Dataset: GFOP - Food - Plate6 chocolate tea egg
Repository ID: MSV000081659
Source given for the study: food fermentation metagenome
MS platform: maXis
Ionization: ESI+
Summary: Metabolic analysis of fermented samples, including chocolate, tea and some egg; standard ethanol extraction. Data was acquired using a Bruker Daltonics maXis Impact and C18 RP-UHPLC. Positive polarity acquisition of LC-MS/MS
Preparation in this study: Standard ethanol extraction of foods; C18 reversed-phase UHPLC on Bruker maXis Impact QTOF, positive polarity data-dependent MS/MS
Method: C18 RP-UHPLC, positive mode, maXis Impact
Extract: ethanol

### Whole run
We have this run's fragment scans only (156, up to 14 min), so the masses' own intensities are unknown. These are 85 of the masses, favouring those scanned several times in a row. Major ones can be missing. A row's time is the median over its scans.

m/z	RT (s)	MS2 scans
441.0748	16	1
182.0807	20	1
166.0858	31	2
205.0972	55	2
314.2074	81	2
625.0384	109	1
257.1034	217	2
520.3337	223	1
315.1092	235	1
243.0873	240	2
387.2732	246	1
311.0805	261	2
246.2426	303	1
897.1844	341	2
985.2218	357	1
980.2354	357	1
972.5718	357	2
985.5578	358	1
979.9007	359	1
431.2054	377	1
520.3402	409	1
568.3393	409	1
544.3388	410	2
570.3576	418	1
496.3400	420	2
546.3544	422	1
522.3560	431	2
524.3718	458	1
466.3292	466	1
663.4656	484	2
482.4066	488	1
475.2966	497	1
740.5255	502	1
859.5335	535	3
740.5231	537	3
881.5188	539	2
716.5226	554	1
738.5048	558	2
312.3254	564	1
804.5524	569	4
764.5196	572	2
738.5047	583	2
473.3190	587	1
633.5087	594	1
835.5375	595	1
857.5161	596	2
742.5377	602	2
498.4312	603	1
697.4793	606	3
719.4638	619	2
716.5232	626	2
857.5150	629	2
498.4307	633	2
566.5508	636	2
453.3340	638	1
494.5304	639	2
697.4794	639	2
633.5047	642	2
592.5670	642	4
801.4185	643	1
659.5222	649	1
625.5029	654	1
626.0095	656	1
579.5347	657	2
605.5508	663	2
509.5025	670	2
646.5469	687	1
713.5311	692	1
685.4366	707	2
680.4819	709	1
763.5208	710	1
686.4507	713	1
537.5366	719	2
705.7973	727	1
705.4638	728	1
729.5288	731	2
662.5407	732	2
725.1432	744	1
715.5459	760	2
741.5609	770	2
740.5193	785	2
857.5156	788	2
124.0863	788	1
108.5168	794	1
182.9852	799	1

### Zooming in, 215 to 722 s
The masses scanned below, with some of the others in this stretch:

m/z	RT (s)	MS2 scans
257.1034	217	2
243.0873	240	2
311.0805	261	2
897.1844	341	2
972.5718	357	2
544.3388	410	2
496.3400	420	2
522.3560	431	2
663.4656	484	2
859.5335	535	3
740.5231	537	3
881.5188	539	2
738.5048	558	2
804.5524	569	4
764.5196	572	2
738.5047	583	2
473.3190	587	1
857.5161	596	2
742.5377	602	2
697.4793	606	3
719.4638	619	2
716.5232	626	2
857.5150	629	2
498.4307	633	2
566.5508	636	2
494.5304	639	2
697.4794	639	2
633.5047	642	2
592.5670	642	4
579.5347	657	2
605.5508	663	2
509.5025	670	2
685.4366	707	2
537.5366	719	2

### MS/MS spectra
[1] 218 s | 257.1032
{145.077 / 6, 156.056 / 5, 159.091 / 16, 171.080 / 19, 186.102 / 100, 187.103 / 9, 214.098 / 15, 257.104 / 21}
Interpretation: [M+H]+ of C13H12N4O2, probably Lumiflavin, Cc1cc2nc3c(O)nc(=O)nc-3n(C)c2cc1C. (p = 0.80). Class: Pteridines and derivatives.
Fragment ions: 156.056: C9H6N3+; 159.091: C10H11N2+ loss of C3H2N2O2; 186.102: C11H12N3+ loss of C2HNO2; 214.098: C12H12N3O+ loss of HNCO; 257.104: precursor
Chance of each structure for C13H12N4O2 [M+H]+: 0.80 Lumiflavin, Cc1cc2nc3c(O)nc(=O)nc-3n(C)c2cc1C; 0.20 something else

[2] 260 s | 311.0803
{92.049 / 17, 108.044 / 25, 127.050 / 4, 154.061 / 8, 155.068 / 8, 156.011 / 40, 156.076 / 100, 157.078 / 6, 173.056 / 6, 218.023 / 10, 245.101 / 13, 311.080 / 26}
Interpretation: [M+H]+ of C12H14N4O4S, probably Sulfadimethoxine, COc1cc(NS(=O)(=O)c2ccc(N)cc2)nc(OC)n1. (p = 0.79).
Fragment ions: 92.049: C6H6N+ (piece *c1ccc(N)cc1); 108.044: C6H6NO+; 127.050: C5H7N2O2+; 154.061: C6H8N3O2+ (piece *Nc1cc(OC)nc(OC)n1); 156.011: C6H6NO2S+ (piece *S(=O)(=O)c1ccc(N)cc1); 156.076: C6H10N3O2+ (piece *Nc1cc(OC)nc(OC)n1); 218.023: C6H8N3O4S+ (piece *S(=O)(=O)Nc1cc(OC)nc(OC)n1); 245.101: C12H13N4O2+ loss of H2O2S; 311.080: precursor
Chance of each structure for C12H14N4O4S [M+H]+: 0.79 Sulfadimethoxine, COc1cc(NS(=O)(=O)c2ccc(N)cc2)nc(OC)n1; 0.09 sulphamoprine, COc1cc(OC)nc(NS(=O)(=O)c2ccc(N)cc2)n1; 0.05 Sulfadoxine, COc1ncnc(NS(=O)(=O)c2ccc(N)cc2)c1OC; 0.07 something else

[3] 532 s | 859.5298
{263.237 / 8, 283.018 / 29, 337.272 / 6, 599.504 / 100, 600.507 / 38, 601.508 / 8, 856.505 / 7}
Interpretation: Tentatively the lipid PI 36:4 (C45H79O13P, [M+H]+). (p = 0.60).
Fragment ions: 263.237: C18H31O+; 337.272: C21H37O3+; 599.504: C39H67O4+

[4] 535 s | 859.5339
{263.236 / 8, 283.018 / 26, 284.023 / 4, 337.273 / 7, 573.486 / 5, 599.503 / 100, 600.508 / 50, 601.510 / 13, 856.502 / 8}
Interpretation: Tentatively the lipid PI 36:4 (C45H79O13P, [M+H]+). (p = 0.59).
Fragment ions: 263.236: C18H31O+; 283.018: C8H12O9P+; 337.273: C21H37O3+; 573.486: C37H65O4+; 599.503: C39H67O4+

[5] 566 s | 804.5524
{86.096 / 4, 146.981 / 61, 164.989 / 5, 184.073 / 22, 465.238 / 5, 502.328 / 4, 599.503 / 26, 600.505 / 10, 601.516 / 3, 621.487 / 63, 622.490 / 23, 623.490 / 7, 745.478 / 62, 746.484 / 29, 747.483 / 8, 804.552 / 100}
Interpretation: Tentatively the lipid PC 36:4 (C44H80NO8P, [M+Na]+). (p = 0.52).
Fragment ions: 86.096: C5H12N+; 146.981: C2H5NaO4P+; 745.478: C41H71NaO8P+ loss of C3H9N; 804.552: precursor

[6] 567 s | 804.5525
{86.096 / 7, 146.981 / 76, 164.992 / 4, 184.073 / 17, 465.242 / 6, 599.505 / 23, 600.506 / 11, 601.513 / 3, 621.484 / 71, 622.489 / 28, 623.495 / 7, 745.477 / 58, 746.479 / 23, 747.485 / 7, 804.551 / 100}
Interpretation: Tentatively the lipid PC 36:4 (C44H80NO8P, [M+Na]+). (p = 0.52).
Fragment ions: 86.096: C5H12N+; 146.981: C2H5NaO4P+; 164.992: C2H7NaO5P+; 745.477: C41H71NaO8P+ loss of C3H9N; 804.551: precursor

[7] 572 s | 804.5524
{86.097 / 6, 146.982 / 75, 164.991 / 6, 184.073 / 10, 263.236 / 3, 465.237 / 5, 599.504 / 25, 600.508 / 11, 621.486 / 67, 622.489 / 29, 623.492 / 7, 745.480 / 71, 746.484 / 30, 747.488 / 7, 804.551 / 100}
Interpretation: Tentatively the lipid PC 36:4 (C44H80NO8P, [M+Na]+). (p = 0.52).
Fragment ions: 86.097: C5H12N+; 146.982: C2H5NaO4P+; 164.991: C2H7NaO5P+; 263.236: C18H31O+; 804.551: precursor

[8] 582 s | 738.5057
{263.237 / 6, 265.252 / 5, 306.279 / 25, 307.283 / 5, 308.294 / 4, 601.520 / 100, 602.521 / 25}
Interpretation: C39H74NNaO8P+; most likely C39H74NO8P as [M+Na]+. No structure assigned. (p = 0.84).
Fragment ions: 263.237: C18H31O+; 265.252: C18H33O+; 306.279: C20H36NO+; 308.294: C20H38NO+

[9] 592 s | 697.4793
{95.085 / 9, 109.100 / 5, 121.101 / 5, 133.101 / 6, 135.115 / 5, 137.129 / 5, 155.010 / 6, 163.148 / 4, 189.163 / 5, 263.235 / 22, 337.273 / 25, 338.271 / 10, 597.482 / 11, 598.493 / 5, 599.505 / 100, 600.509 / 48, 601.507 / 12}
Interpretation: Composition C39H70O8P+; not identified further.

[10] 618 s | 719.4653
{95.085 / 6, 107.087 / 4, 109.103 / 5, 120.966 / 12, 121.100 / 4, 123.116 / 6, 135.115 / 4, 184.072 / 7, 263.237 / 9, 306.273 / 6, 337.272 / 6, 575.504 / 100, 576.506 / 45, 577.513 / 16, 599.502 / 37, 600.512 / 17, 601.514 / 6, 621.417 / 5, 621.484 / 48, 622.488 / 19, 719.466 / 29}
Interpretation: Best ion formula, uncertain: C39H69NaO8P+. (p = 0.64).
Fragment ions: 95.085: C7H11+; 121.100: C9H13+; 123.116: C9H15+; 135.115: C10H15+; 263.237: C18H31O+; 575.504: C37H67O4+; 577.513: C37H69O4+; 599.502: C37H68NaO4+; 621.484: C39H66NaO4+ loss of H3PO4; 719.466: precursor

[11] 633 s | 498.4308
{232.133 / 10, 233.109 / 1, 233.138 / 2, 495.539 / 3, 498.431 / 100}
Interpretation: Best ion formula, uncertain: C33H56NO2+. A better scan would help confirm this. (p = 0.69).
Fragment ions: 232.133: C14H18NO2+; 498.431: precursor

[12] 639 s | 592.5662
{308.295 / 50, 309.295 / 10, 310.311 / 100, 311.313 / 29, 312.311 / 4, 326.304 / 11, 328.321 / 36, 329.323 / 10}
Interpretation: Tentatively 2-(octadecanoylamino)ethyl (Z)-octadec-9-enoate, CCCCCCCCC=CCCCCCCCC(=O)OCCNC(=O)CCCCCCCCCCCCCCCCC or a related isomer (C38H73NO3, [M+H]+). (p = 0.56). Class: Fatty Acyls.
Fragment ions: 308.295: C20H38NO+; 310.311: C20H40NO+; 326.304: C20H40NO2+; 328.321: C20H42NO2+

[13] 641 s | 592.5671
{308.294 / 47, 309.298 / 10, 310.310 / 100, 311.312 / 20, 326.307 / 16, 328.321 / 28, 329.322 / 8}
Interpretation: Tentatively 2-(octadecanoylamino)ethyl (Z)-octadec-9-enoate, CCCCCCCCC=CCCCCCCCC(=O)OCCNC(=O)CCCCCCCCCCCCCCCCC or a related isomer (C38H73NO3, [M+H]+). (p = 0.56). Class: Fatty Acyls.
Fragment ions: 308.294: C20H38NO+; 310.310: C20H40NO+; 328.321: C20H42NO2+

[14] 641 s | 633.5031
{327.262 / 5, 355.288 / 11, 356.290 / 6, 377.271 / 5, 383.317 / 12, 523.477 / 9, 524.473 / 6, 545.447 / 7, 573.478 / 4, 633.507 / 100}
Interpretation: Composition C37H70NaO6+; not identified further. A better scan would help confirm this.

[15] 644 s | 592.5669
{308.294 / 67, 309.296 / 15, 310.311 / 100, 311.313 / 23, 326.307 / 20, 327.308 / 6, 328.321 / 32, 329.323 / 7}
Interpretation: Tentatively 2-(octadecanoylamino)ethyl (Z)-octadec-9-enoate, CCCCCCCCC=CCCCCCCCC(=O)OCCNC(=O)CCCCCCCCCCCCCCCCC or a related isomer (C38H73NO3, [M+H]+). (p = 0.56).
Fragment ions: 308.294: C20H38NO+; 310.311: C20H40NO+; 328.321: C20H42NO2+

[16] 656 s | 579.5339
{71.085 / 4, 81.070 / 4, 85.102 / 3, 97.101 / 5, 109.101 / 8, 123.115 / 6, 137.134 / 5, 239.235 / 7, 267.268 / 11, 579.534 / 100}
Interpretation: Best ion formula, uncertain: C37H71O4+. (p = 0.76).
Fragment ions: 71.085: C5H11+; 81.070: C6H9+; 97.101: C7H13+; 109.101: C8H13+; 239.235: C16H31O+; 267.268: C18H35O+; 579.534: precursor

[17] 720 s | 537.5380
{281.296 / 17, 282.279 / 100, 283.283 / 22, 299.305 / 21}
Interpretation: Tentatively N-[2-(hexadecanoylamino)ethyl]hexadecanamide, CCCCCCCCCCCCCCCC(=O)NCCNC(=O)CCCCCCCCCCCCCCC or a related isomer (C34H68N2O2, [M+H]+). (p = 0.68). Class: Fatty Acyls.
Fragment ions: 282.279: C18H36NO+; 299.305: C18H39N2O+

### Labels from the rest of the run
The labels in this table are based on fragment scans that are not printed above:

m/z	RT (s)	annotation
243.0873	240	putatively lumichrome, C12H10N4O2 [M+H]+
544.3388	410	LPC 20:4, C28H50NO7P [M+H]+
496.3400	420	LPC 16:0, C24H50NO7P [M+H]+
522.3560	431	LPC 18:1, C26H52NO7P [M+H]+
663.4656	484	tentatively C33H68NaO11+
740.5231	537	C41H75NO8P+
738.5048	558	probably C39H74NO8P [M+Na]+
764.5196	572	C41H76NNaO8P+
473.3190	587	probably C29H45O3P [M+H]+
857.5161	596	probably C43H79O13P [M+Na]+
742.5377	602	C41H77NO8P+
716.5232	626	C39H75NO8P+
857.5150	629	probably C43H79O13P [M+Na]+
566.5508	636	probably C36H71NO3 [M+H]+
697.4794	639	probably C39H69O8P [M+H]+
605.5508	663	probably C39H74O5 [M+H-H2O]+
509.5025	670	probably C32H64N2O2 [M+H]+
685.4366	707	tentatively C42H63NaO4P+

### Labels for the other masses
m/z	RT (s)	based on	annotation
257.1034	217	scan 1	likely Lumiflavin, C13H12N4O2 [M+H]+
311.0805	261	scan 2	likely Sulfadimethoxine, C12H14N4O4S [M+H]+, often an added standard
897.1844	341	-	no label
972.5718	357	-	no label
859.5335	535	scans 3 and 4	tentatively PI 36:4, C45H79O13P [M+H]+
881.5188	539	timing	probably [M+Na]+ of the molecule that gives 859.5335 (tentatively PI 36:4)
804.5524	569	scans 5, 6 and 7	tentatively PC 36:4, C44H80NO8P [M+Na]+
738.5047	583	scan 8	probably C39H74NO8P [M+Na]+
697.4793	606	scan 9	probably C39H70O8P+
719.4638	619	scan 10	tentatively C39H69NaO8P+
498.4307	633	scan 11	tentatively C33H56NO2+
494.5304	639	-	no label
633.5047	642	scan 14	probably C37H70NaO6+
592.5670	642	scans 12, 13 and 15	tentatively 2-(octadecanoylamino)ethyl (Z)-octadec-9-enoate or an isomer, C38H73NO3 [M+H]+
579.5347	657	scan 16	tentatively C37H71O4+
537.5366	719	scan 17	tentatively N-[2-(hexadecanoylamino)ethyl]hexadecanamide or an isomer, C34H68N2O2 [M+H]+, usually a lab contaminant

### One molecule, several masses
- At 535 s, 2 masses probably come from one molecule, tentatively PI 36:4 (C45H79O13P): 859.5335 [M+H]+ and 881.5188 [M+Na]+.